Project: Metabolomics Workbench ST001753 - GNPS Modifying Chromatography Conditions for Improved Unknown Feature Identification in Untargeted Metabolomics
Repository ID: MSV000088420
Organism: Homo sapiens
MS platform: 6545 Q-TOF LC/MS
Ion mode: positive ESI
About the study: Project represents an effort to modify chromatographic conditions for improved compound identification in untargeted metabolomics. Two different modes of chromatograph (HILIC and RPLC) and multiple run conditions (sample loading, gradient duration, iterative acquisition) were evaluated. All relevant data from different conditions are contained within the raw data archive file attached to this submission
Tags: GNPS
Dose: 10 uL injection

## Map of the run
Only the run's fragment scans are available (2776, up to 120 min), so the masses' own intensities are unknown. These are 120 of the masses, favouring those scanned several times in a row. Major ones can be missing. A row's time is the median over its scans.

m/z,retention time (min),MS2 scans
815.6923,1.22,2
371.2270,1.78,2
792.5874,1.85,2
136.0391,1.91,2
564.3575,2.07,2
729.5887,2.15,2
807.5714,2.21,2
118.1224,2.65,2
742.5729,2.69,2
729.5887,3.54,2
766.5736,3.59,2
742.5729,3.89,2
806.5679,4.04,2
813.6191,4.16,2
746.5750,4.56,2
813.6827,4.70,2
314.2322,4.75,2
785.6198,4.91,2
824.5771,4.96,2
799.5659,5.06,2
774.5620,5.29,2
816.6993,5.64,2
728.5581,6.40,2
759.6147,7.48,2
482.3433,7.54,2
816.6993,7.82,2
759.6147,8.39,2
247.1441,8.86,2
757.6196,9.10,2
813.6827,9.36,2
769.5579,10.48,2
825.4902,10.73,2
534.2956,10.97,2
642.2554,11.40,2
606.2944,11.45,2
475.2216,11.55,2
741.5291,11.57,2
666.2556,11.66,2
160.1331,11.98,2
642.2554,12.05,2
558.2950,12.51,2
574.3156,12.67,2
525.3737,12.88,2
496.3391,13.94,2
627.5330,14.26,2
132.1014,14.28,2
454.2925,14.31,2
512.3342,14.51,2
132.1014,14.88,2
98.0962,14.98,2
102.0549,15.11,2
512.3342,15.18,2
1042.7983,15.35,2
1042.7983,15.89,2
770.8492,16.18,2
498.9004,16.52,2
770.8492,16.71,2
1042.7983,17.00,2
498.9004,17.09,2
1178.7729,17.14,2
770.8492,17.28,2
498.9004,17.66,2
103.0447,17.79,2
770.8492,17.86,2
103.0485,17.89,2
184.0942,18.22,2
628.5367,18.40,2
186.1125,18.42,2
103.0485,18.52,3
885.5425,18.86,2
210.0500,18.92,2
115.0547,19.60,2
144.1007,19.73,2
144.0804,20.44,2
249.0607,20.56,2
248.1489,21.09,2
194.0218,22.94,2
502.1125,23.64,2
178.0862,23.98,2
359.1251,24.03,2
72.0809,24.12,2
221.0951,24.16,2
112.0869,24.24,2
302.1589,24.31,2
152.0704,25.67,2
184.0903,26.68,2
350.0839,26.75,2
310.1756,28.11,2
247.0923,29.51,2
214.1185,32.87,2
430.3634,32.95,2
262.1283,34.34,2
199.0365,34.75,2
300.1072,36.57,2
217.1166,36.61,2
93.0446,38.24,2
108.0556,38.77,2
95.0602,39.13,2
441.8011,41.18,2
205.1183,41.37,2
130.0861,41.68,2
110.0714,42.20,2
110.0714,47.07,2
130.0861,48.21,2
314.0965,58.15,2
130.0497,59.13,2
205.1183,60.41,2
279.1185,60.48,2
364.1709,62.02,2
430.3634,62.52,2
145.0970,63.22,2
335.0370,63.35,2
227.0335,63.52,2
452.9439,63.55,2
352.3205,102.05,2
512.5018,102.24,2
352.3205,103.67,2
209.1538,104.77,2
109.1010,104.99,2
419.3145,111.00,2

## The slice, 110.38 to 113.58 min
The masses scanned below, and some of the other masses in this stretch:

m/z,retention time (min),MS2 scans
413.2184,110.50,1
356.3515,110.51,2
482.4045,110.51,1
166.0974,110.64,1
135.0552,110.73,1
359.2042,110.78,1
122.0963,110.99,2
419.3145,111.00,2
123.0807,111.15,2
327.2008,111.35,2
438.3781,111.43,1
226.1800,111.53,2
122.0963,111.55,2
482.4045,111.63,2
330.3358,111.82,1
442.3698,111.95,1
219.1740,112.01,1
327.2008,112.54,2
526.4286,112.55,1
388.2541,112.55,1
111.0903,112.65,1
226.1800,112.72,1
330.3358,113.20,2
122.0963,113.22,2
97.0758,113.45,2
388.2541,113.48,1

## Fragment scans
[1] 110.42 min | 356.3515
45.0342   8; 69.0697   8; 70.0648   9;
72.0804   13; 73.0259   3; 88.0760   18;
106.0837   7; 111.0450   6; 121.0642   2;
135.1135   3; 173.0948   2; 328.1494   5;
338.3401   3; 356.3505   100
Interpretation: Ion formula C22H46NO2+; adduct and structure open.
Possible structures for C22H45NO2 [M+H]+ (probability):
  0.11 n-oleyldiethanolamine, CCCCCCCCC=CCCCCCCCCN(CCO)CCO
  0.89 other
Peak assignments:
  45.0342: C2H5O+
  69.0697: C5H9+
  70.0648: C4H8N+
  72.0804: C4H10N+
  88.0760: C4H10NO+
  338.3401: C22H44NO+ (loss of H2O)
  356.3505: precursor

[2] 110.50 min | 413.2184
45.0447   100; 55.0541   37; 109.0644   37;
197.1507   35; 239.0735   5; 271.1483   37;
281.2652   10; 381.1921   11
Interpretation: Mass differences fit CH4O to 381.1921. Small ions: 109.0644 C7H9O+, 55.0541 C4H7+. No formula scored well. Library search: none.

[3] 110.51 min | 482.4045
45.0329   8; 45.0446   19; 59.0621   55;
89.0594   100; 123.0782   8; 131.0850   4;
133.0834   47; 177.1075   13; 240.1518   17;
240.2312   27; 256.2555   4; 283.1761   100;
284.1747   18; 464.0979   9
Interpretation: Best ion formula, uncertain: C25H56NO7+. The call may need more than this one scan.

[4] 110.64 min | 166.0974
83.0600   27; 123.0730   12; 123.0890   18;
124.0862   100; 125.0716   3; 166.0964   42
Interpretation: C8H12N3O+; most likely C8H11N3O as [M+H]+. No structure assigned.
Peak assignments:
  83.0600: C4H7N2+ (loss of C4H5NO)
  124.0862: C6H10N3+ (loss of C2H2O)
  166.0964: precursor

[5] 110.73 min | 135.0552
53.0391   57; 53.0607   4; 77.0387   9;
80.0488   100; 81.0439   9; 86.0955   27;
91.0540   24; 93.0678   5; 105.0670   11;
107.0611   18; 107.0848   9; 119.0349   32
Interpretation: C7H7N2O+; most likely C7H6N2O as [M+H]+. No structure assigned.
Peak assignments:
  53.0391: C4H5+ (loss of C3H2N2O)
  77.0387: C6H5+ (loss of CH2N2O)
  80.0488: C5H6N+ (loss of C2HNO)
  81.0439: C4H5N2+ (loss of C3H2O)
  107.0611: C6H7N2+ (loss of CO)

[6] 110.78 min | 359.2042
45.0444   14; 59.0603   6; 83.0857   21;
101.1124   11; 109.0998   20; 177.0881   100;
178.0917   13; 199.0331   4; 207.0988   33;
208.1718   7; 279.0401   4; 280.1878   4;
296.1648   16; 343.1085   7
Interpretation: Small ions: 83.0857 C6H11+, 59.0603 C2H7N2+. No formula scored well. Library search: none.

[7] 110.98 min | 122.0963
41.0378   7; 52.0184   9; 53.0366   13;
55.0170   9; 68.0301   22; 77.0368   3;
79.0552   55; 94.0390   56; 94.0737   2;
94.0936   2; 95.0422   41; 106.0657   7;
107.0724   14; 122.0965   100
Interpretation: C8H12N+; most likely C8H11N as [M+H]+. No structure assigned.

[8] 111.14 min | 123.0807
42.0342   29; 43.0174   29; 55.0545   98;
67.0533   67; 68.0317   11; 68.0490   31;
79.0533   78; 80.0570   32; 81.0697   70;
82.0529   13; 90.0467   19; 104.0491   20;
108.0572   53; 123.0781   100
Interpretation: Mass differences fit C2H2O to 81.0697. Small ions: 81.0697 C6H9+, 68.0490 C4H6N+, 55.0545 C4H7+, 43.0174 C2H3O+. No formula scored well. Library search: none.

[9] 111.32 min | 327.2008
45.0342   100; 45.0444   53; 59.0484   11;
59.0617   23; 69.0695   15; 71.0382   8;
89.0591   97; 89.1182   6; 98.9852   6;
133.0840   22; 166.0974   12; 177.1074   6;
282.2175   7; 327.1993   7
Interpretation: Best ion formula, uncertain: C14H31O8+. This ion alone may not settle the call.
Peak assignments:
  45.0342: C2H5O+
  59.0484: C3H7O+
  69.0695: C5H9+
  89.0591: C4H9O2+
  327.1993: precursor

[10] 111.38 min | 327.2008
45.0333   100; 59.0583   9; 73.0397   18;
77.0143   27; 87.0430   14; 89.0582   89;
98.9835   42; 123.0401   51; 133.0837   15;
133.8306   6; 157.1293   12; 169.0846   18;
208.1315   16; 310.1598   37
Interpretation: [M+H]+ of C14H30O8, probably heptaethylene glycol, OCCOCCOCCOCCOCCOCCOCCO.

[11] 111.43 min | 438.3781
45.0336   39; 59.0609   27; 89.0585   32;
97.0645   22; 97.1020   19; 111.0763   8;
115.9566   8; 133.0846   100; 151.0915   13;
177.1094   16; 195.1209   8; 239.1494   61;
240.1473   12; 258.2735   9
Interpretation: Small ions: 97.0645 C6H9O+, 59.0609 C2H7N2+, 45.0336 C2H5O+. No formula scored well. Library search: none.

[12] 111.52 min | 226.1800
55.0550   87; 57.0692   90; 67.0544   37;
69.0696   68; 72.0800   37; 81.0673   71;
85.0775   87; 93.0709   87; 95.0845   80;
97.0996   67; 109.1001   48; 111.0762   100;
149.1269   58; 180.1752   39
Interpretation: Ion formula C13H24NO2+; adduct and structure open.

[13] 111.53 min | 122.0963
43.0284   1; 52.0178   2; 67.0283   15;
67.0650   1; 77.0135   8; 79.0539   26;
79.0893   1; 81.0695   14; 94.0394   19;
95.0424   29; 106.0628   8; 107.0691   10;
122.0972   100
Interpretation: Ion formula C8H12N+; adduct and structure open.

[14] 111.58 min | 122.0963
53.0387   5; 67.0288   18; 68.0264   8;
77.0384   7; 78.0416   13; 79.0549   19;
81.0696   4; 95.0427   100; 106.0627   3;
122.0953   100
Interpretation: Ion formula C8H12N+; adduct and structure open.

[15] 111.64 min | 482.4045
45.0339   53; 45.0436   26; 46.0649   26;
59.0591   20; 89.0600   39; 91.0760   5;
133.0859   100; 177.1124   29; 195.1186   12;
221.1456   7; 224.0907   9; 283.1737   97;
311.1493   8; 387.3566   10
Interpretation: Best ion formula, uncertain: C25H56NO7+. Likely class: Organooxygen compounds.
Peak assignments:
  45.0339: C2H5O+
  91.0760: C4H11O2+
  283.1737: C12H27O7+

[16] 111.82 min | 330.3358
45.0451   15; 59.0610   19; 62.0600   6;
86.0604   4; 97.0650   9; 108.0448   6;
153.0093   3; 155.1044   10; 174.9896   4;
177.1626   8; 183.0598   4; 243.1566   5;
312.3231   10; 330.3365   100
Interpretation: Best ion formula, uncertain: C20H44NO2+. This scan alone may not settle the call.

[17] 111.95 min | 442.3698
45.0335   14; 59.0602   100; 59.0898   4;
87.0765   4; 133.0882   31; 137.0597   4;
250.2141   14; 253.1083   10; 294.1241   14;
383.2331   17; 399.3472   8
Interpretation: Small ions: 59.0602 C2H7N2+, 45.0335 C2H5O+. No formula scored well. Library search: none.

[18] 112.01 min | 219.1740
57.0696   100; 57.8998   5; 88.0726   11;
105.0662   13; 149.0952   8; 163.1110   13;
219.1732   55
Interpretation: C15H23O+; most likely C15H22O as [M+H]+. No structure assigned.
Peak assignments:
  57.0696: C4H9+
  149.0952: C10H13O+ (loss of C5H10)
  163.1110: C11H15O+ (loss of C4H8)
  219.1732: precursor

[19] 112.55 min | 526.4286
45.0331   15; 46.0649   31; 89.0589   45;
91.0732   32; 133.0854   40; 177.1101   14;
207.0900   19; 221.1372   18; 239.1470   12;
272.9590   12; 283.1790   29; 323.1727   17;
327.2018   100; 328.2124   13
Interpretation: Small ions: 133.0854 C6H13O3+, 89.0589 C4H9O2+, 46.0649 C2H8N+, 45.0331 C2H5O+. Commonly read as 133.0854 (polyethylene glycol unit), 89.0589 (polyethylene glycol unit), though other structures fit. No formula scored well. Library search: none.

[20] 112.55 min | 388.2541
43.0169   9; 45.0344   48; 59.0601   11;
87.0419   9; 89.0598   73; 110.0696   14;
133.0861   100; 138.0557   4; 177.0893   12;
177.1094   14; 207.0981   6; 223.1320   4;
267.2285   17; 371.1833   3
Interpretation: Small ions: 133.0861 C6H13O3+, 89.0598 C4H9O2+, 59.0601 C2H7N2+. Commonly read as 133.0861 (polyethylene glycol unit), 89.0598 (polyethylene glycol unit), though other structures fit. No formula scored well. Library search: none.

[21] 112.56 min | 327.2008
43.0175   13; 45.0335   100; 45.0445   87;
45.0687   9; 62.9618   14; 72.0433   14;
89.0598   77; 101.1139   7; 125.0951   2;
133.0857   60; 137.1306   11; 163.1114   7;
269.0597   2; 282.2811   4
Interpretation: [M+H]+ of C14H30O8; probably heptaethylene glycol, OCCOCCOCCOCCOCCOCCOCCO or a near isomer. Likely class: Organooxygen compounds.
Possible structures for C14H30O8 [M+H]+ (probability):
  0.43 heptaethylene glycol, OCCOCCOCCOCCOCCOCCOCCO
  0.57 other
Peak assignments:
  43.0175: C2H3O+
  45.0335: C2H5O+
  89.0598: C4H9O2+
  133.0857: C6H13O3+
  163.1114: C11H15O+

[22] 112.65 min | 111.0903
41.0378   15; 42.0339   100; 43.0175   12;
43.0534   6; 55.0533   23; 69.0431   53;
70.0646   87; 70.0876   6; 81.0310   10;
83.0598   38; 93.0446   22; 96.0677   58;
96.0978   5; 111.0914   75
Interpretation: Ion formula C6H11N2+; adduct and structure open.
Peak assignments:
  41.0378: C3H5+ (loss of C3H6N2)
  42.0339: C2H4N+ (loss of C4H7N)
  43.0534: C3H7+ (loss of C3H4N2)
  55.0533: C4H7+ (loss of C2H4N2)
  70.0646: C4H8N+ (loss of C2H3N)
  83.0598: C4H7N2+ (loss of C2H4)
  111.0914: precursor

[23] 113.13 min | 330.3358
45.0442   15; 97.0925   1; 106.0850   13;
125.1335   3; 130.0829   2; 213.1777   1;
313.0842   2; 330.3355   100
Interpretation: Best ion formula, uncertain: C20H44NO2+.

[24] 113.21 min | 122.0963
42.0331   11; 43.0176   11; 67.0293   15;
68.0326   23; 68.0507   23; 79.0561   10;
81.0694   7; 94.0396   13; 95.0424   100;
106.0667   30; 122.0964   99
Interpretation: Ion formula C8H12N+; adduct and structure open. This scan alone may not settle the call.

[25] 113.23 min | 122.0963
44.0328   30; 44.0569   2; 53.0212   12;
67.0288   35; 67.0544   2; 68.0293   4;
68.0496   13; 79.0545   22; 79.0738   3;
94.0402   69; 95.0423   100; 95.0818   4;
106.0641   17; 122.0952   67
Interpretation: C8H12N+; most likely C8H11N as [M+H]+. No structure assigned.

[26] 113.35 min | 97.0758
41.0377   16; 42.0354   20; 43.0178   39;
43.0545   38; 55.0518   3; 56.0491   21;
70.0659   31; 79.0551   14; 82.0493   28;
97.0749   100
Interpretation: Ion formula C5H9N2+; adduct and structure open. This scan alone may not settle the call.
Peak assignments:
  41.0377: C3H5+ (loss of C2H4N2)
  43.0545: C3H7+ (loss of C2H2N2)
  56.0491: C3H6N+ (loss of C2H3N)
  70.0659: C4H8N+ (loss of HCN)
  97.0749: precursor

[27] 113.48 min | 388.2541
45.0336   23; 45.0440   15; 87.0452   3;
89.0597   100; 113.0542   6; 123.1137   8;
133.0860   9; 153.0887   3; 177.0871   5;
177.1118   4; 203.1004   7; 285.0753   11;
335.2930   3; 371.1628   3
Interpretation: Small ions: 133.0860 C6H13O3+, 89.0597 C4H9O2+, 45.0336 C2H5O+. Commonly read as 89.0597 (polyethylene glycol unit), though other structures fit. No formula scored well. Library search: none.

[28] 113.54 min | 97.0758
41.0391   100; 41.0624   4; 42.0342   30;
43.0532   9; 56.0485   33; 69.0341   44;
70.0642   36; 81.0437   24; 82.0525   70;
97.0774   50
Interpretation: Ion formula C5H9N2+; adduct and structure open.
Peak assignments:
  41.0391: C3H5+ (loss of C2H4N2)
  42.0342: C2H4N+ (loss of C3H5N)
  43.0532: C3H7+ (loss of C2H2N2)
  56.0485: C3H6N+ (loss of C2H3N)
  70.0642: C4H8N+ (loss of HCN)
  81.0437: C4H5N2+ (loss of CH4)

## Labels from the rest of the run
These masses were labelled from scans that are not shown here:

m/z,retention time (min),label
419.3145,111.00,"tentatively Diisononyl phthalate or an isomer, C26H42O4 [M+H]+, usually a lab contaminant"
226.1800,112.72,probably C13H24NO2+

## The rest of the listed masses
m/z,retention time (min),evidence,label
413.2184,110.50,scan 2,no label
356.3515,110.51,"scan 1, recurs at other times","C22H46NO2+ (perhaps background, or a peak's tail)"
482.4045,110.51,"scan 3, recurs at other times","tentatively C25H56NO7+ (perhaps background, or a peak's tail)"
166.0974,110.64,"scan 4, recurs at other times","probably C8H11N3O [M+H]+ (perhaps background, or a peak's tail)"
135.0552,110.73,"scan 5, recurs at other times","probably C7H6N2O [M+H]+ (perhaps background, or a peak's tail)"
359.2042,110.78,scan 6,no label
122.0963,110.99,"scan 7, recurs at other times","probably C8H11N [M+H]+ (perhaps background, or a peak's tail)"
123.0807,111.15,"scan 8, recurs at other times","no label (perhaps background, or a peak's tail)"
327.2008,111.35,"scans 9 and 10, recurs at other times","likely heptaethylene glycol, C14H30O8 [M+H]+, usually a lab contaminant (perhaps background, or a peak's tail)"
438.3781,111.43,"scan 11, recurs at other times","no label (perhaps background, or a peak's tail)"
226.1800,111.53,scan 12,probably C13H24NO2+
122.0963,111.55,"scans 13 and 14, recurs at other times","probably C8H12N+ (perhaps background, or a peak's tail)"
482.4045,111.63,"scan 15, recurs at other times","tentatively C25H56NO7+ (perhaps background, or a peak's tail)"
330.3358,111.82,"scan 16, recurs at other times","tentatively C20H44NO2+ (perhaps background, or a peak's tail)"
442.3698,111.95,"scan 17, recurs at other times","no label (perhaps background, or a peak's tail)"
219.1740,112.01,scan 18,probably C15H22O [M+H]+
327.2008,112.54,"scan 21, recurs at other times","likely heptaethylene glycol or an isomer, C14H30O8 [M+H]+, usually a lab contaminant (perhaps background, or a peak's tail)"
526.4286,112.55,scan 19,no label
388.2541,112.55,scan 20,no label
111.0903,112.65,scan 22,C6H11N2+
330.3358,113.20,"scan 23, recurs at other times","tentatively C20H44NO2+ (perhaps background, or a peak's tail)"
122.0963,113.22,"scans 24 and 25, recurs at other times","probably C8H11N [M+H]+ (perhaps background, or a peak's tail)"
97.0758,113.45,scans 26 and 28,probably C5H9N2+
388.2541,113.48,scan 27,no label